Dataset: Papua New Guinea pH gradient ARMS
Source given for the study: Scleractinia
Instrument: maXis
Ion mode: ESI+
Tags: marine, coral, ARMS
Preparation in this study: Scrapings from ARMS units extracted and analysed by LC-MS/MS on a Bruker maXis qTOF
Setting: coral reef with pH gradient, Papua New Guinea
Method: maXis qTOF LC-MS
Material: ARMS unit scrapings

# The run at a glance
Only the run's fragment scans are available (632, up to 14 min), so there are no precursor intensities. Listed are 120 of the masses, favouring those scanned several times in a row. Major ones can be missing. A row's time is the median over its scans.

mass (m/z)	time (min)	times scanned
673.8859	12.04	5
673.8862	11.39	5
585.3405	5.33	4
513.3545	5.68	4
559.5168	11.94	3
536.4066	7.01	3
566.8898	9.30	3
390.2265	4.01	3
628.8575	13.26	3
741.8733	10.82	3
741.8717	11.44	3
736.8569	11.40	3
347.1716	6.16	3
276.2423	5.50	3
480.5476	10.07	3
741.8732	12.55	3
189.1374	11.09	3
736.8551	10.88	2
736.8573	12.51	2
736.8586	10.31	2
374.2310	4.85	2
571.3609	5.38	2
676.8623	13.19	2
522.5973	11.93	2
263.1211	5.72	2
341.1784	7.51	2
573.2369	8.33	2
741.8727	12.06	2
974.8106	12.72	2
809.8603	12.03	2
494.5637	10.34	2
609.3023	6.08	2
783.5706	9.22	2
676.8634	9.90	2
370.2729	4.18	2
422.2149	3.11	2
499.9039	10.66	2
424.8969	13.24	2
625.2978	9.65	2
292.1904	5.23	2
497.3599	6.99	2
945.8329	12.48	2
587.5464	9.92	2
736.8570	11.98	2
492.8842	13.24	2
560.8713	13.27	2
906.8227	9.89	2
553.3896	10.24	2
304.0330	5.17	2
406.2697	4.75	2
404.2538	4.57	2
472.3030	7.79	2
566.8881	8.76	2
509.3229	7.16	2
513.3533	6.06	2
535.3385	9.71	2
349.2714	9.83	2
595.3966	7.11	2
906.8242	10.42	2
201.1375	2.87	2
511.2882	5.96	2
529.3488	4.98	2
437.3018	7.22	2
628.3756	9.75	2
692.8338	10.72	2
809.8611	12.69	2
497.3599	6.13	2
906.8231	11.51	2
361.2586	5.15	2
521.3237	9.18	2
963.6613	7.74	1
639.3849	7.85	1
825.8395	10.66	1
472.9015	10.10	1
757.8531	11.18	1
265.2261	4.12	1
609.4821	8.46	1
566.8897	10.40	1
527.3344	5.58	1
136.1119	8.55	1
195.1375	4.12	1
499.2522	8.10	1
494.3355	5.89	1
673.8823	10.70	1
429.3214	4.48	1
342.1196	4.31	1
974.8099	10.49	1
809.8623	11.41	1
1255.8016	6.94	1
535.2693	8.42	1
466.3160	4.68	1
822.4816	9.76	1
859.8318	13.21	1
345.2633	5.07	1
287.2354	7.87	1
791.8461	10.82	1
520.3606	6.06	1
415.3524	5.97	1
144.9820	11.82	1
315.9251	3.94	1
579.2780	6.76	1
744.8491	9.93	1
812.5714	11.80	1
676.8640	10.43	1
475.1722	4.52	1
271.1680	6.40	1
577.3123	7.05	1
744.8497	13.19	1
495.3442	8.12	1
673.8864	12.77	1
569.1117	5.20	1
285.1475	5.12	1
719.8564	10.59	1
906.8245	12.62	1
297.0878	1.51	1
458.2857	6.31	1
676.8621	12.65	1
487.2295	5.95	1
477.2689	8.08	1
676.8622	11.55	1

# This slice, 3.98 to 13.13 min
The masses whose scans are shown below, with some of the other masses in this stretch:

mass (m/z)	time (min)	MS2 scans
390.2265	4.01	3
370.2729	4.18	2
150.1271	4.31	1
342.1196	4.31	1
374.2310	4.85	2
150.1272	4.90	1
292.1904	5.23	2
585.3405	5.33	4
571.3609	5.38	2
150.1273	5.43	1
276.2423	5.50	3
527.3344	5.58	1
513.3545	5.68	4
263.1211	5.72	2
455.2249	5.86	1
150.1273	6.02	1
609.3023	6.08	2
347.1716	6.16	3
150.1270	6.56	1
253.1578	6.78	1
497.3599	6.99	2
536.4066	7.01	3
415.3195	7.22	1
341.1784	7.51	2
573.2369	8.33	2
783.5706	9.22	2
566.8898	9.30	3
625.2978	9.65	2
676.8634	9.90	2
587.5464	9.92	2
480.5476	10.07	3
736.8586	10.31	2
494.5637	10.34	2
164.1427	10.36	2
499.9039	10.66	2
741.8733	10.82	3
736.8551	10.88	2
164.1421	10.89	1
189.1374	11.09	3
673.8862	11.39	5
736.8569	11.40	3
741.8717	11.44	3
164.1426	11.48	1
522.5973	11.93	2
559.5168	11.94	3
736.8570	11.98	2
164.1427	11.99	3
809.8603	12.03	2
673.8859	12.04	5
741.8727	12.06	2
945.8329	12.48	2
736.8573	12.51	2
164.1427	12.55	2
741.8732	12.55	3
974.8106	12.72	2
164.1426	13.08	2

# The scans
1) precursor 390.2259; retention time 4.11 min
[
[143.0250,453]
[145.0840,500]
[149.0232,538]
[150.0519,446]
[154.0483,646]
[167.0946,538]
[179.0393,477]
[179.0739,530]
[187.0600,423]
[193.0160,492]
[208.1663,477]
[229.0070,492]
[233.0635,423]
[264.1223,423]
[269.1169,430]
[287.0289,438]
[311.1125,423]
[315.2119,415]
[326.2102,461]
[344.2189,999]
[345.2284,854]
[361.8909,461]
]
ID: Best ion formula, uncertain: C22H32NO5+. This scan alone may not settle the call.

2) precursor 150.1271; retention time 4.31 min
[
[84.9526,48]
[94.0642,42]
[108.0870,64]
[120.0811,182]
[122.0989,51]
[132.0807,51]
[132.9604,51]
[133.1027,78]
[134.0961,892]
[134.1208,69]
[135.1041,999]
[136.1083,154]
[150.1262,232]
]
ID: Composition C10H16N+; not identified further.
Annotated peaks: 150.1262: C10H16N+ precursor; 134.0961: C9H12N+ (loss of CH4); 120.0811: C8H10N+ (loss of C2H6); 94.0642: C6H8N+ (loss of C4H8)

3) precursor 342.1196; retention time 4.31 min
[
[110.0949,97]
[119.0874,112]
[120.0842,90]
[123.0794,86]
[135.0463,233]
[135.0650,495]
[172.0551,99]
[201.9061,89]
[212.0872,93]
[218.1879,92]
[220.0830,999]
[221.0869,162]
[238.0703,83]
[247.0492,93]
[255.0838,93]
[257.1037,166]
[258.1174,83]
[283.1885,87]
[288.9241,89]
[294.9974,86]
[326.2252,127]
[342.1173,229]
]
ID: Best ion formula, uncertain: C16H16N5O4+.
Annotated peaks: 342.1173: C16H16N5O4+ precursor; 257.1037: C13H13N4O2+ (loss of C3H3NO2); 255.0838: C13H11N4O2+ (loss of C3H5NO2); 238.0703: C12H8N5O+; 220.0830: C9H10N5O2+; 123.0794: C8H11O+
Structure candidates for C16H15N5O4 [M+H]+, most likely first: clathridine A, CN1C(=O)N=C(Nc2nc(Cc3ccc4c(c3)OCO4)cn2C)C1=O: 0.31; CNC1=NC(=Nc2nc(Cc3ccc4c(c3)OCO4)cn2C)C(=O)O1: 0.05; other: 0.64

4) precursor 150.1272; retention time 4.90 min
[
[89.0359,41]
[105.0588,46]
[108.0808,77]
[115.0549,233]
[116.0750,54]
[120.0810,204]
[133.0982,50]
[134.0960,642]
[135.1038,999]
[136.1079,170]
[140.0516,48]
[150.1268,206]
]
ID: Composition C10H16N+; not identified further.
Annotated peaks: 150.1268: C10H16N+ precursor; 134.0960: C9H12N+ (loss of CH4); 120.0810: C8H10N+ (loss of C2H6); 108.0808: C7H10N+ (loss of C3H6)

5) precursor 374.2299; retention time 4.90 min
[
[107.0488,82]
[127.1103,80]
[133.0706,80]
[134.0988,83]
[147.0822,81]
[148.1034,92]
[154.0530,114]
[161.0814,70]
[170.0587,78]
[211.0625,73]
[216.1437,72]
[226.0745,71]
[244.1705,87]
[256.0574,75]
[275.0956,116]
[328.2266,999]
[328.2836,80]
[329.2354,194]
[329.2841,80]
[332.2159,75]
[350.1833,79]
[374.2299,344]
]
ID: Best ion formula, uncertain: C22H32NO4+. This scan alone may not settle the call.
Annotated peaks: 374.2299: C22H32NO4+ precursor; 328.2266: C21H30NO2+ (loss of CH2O2); 244.1705: C16H22NO+; 170.0587: C11H8NO+; 161.0814: C7H13O4+; 127.1103: C8H15O+; 107.0488: C7H7O+

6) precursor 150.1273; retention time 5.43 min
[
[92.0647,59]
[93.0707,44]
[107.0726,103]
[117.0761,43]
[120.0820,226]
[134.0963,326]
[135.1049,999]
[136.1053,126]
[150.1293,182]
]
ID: Composition C10H16N+; not identified further.
Annotated peaks: 134.0963: C9H12N+ (loss of CH4); 120.0820: C8H10N+ (loss of C2H6); 93.0707: C7H9+ (loss of C3H7N)

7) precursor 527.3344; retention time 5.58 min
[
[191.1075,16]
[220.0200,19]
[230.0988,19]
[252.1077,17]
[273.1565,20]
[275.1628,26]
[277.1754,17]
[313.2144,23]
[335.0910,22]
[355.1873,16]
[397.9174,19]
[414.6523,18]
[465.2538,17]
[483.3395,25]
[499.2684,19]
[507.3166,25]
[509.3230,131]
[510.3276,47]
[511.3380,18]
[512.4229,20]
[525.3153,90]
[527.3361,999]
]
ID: Best ion formula, uncertain: C30H48NaO6+.

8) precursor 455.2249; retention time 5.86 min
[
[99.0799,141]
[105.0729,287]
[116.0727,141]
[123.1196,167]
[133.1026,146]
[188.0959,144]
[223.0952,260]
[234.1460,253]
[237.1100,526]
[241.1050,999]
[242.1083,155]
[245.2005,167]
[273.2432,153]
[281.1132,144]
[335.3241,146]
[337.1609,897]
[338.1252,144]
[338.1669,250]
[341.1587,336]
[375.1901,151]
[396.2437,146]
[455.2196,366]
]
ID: C21H36NaO9+; most likely C21H36O9 as [M+Na]+. No structure assigned. This scan alone may not settle the call.
Annotated peaks: 455.2196: C21H36NaO9+ precursor; 273.2432: C16H33O3+; 133.1026: C10H13+; 99.0799: C6H11O+

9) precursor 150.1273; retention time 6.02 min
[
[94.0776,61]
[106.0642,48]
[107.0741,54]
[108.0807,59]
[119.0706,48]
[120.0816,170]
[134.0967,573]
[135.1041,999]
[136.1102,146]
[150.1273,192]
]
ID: Composition C10H16N+; not identified further.
Annotated peaks: 150.1273: C10H16N+ precursor; 134.0967: C9H12N+ (loss of CH4); 120.0816: C8H10N+ (loss of C2H6); 108.0807: C7H10N+ (loss of C3H6); 106.0642: C7H8N+ (loss of C3H8)

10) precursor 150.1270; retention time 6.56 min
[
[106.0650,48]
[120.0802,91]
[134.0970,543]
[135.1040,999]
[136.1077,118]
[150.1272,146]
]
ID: Composition C10H16N+; not identified further.
Annotated peaks: 150.1272: C10H16N+ precursor; 134.0970: C9H12N+ (loss of CH4); 120.0802: C8H10N+ (loss of C2H6); 106.0650: C7H8N+ (loss of C3H8)

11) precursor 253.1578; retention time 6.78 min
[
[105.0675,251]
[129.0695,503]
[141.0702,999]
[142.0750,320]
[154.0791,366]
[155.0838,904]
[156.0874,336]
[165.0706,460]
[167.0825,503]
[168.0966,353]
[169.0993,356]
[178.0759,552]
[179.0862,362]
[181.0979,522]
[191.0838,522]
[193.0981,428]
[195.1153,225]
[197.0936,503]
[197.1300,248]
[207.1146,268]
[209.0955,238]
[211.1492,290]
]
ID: Best ion formula, uncertain: C18H21O+.
Annotated peaks: 211.1492: C16H19+ (loss of C2H2O); 209.0955: C15H13O+ (loss of C3H8); 207.1146: C16H15+ (loss of C2H6O); 197.1300: C15H17+ (loss of C3H4O); 197.0936: C14H13O+ (loss of C4H8); 195.1153: C15H15+ (loss of C3H6O); 191.0838: C15H11+; 179.0862: C14H11+ (loss of C4H10O); 169.0993: C13H13+ (loss of C5H8O); 165.0706: C13H9+ (loss of C5H12O); 155.0838: C12H11+ (loss of C6H10O); 141.0702: C11H9+; 129.0695: C10H9+

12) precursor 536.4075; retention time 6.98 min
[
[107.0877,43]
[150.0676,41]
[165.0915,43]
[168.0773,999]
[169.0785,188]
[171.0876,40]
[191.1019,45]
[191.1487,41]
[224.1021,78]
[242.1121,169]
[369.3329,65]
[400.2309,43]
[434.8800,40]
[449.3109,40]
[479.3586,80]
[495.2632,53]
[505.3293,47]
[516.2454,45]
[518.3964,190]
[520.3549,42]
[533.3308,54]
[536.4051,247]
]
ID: Composition C28H59NO6P+; not identified further.
Annotated peaks: 536.4051: C28H59NO6P+ precursor; 518.3964: C28H57NO5P+ (loss of H2O); 369.3329: C23H45O3+; 242.1121: C8H21NO5P+; 224.1021: C8H19NO4P+; 168.0773: C5H15NO3P+; 165.0915: C10H13O2+
Structure candidates for C28H58NO6P [M+H]+, most likely first: CCCCCCCCCCCCCCCCCCOCC(COP(=O)([O-])CC[N+](C)(C)C)OC(C)=O: 0.14; other: 0.86

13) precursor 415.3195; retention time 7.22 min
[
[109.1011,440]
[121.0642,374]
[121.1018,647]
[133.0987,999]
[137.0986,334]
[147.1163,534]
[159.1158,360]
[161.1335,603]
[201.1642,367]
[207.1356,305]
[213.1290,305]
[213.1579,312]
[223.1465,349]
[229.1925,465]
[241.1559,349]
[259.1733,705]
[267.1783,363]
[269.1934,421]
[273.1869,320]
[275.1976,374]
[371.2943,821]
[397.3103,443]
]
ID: Best ion formula, uncertain: C27H43O3+.
Annotated peaks: 397.3103: C27H41O2+ (loss of H2O); 371.2943: C25H39O2+ (loss of C2H4O); 275.1976: C18H27O2+; 273.1869: C18H25O2+; 241.1559: C17H21O+; 229.1925: C17H25+; 223.1465: C17H19+; 213.1290: C15H17O+; 207.1356: C13H19O2+; 201.1642: C15H21+; 161.1335: C12H17+; 159.1158: C12H15+; 147.1163: C11H15+; 121.1018: C9H13+; 121.0642: C8H9O+; 109.1011: C8H13+

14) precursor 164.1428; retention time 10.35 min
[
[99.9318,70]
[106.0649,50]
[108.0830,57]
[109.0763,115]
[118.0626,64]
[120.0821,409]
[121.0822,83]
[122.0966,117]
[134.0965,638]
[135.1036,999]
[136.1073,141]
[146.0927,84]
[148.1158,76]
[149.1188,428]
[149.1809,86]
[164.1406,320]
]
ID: C11H18N+; most likely C11H17N as [M+H]+. No structure assigned.
Annotated peaks: 134.0965: C9H12N+ (loss of C2H6); 122.0966: C8H12N+ (loss of C3H6); 120.0821: C8H10N+ (loss of C3H8); 106.0649: C7H8N+ (loss of C4H10)

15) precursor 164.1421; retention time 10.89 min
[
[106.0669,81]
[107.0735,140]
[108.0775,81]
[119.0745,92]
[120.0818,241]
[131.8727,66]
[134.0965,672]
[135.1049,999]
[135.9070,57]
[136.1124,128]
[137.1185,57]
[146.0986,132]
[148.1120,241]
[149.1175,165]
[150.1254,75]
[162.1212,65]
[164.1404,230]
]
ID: C11H18N+; most likely C11H17N as [M+H]+. No structure assigned.
Annotated peaks: 150.1254: C10H16N+ (loss of CH2); 148.1120: C10H14N+ (loss of CH4); 136.1124: C9H14N+ (loss of C2H4); 134.0965: C9H12N+ (loss of C2H6); 120.0818: C8H10N+ (loss of C3H8)

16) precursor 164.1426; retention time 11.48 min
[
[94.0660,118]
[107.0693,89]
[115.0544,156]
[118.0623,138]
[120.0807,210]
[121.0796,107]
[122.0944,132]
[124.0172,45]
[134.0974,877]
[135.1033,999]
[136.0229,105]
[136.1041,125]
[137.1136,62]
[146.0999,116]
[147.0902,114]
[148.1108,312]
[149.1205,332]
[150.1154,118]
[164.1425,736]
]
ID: C11H18N+; most likely C11H17N as [M+H]+. No structure assigned.
Annotated peaks: 164.1425: C11H18N+ precursor; 148.1108: C10H14N+ (loss of CH4); 134.0974: C9H12N+ (loss of C2H6); 122.0944: C8H12N+ (loss of C3H6); 120.0807: C8H10N+ (loss of C3H8); 94.0660: C6H8N+ (loss of C5H10)

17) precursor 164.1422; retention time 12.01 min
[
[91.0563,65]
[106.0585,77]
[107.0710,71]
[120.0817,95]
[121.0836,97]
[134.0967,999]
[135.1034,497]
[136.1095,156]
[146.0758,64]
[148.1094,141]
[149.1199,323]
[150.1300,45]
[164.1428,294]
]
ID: C11H18N+; most likely C11H17N as [M+H]+. No structure assigned. Likely class: Pyridines and derivatives.
Annotated peaks: 164.1428: C11H18N+ precursor; 134.0967: C9H12N+ (loss of C2H6); 120.0817: C8H10N+ (loss of C3H8)

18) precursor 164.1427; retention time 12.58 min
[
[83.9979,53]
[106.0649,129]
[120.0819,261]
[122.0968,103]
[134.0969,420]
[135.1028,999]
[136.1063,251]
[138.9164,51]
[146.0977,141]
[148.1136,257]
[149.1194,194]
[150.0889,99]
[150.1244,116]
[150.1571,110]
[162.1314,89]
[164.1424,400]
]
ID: C11H18N+; most likely C11H17N as [M+H]+. No structure assigned.
Annotated peaks: 164.1424: C11H18N+ precursor; 134.0969: C9H12N+ (loss of C2H6); 122.0968: C8H12N+ (loss of C3H6); 120.0819: C8H10N+ (loss of C3H8); 106.0649: C7H8N+ (loss of C4H10)

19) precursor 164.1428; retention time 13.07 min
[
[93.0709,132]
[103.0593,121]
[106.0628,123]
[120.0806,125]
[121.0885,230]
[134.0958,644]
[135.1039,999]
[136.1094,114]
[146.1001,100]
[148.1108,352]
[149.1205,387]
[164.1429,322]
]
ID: C11H18N+; most likely C11H17N as [M+H]+. No structure assigned.
Annotated peaks: 164.1429: C11H18N+ precursor; 148.1108: C10H14N+ (loss of CH4); 134.0958: C9H12N+ (loss of C2H6); 120.0806: C8H10N+ (loss of C3H8); 93.0709: C7H9+ (loss of C4H9N)

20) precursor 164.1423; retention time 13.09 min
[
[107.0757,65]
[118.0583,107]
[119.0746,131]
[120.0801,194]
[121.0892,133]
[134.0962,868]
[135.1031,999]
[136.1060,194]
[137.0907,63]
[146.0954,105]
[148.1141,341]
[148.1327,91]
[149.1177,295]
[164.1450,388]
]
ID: C11H18N+; most likely C11H17N as [M+H]+. No structure assigned.
Annotated peaks: 134.0962: C9H12N+ (loss of C2H6); 120.0801: C8H10N+ (loss of C3H8)

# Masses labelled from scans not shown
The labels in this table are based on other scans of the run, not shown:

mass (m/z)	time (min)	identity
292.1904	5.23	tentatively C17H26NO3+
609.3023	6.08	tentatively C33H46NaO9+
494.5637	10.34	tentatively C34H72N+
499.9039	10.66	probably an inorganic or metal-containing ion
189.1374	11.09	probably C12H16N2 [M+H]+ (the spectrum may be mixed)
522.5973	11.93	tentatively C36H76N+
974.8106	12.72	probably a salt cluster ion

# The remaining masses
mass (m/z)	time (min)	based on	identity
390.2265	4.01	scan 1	tentatively C22H32NO5+
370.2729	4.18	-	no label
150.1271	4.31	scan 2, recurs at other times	C10H16N+ (perhaps background, or a peak's tail)
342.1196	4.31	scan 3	tentatively C16H16N5O4+
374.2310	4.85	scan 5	tentatively C22H32NO4+
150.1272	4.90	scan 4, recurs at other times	C10H16N+ (perhaps background, or a peak's tail)
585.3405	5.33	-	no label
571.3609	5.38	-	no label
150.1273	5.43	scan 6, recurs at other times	C10H16N+ (perhaps background, or a peak's tail)
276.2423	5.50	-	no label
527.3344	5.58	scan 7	tentatively C30H48NaO6+
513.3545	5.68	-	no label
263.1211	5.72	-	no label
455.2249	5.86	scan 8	probably C21H36O9 [M+Na]+
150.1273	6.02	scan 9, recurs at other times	C10H16N+ (perhaps background, or a peak's tail)
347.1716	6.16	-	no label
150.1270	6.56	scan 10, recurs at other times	C10H16N+ (perhaps background, or a peak's tail)
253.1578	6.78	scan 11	tentatively C18H21O+
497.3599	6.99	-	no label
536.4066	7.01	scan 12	C28H59NO6P+
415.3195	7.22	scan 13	tentatively C27H43O3+
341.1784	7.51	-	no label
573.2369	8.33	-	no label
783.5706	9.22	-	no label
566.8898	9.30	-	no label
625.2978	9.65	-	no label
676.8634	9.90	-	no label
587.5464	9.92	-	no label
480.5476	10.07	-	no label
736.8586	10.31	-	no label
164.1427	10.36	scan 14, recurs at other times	probably C11H17N [M+H]+ (perhaps background, or a peak's tail)
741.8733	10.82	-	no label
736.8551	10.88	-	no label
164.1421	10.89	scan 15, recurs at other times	probably C11H17N [M+H]+ (perhaps background, or a peak's tail)
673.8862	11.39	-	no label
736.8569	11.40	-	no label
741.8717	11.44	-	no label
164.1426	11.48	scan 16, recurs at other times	probably C11H17N [M+H]+ (perhaps background, or a peak's tail)
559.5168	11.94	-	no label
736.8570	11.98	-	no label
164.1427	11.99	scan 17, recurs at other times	probably C11H17N [M+H]+ (perhaps background, or a peak's tail)
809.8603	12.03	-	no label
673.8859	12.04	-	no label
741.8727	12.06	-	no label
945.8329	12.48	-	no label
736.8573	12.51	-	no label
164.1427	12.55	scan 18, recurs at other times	probably C11H17N [M+H]+ (perhaps background, or a peak's tail)
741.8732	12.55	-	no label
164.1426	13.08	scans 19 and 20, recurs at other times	probably C11H17N [M+H]+ (perhaps background, or a peak's tail)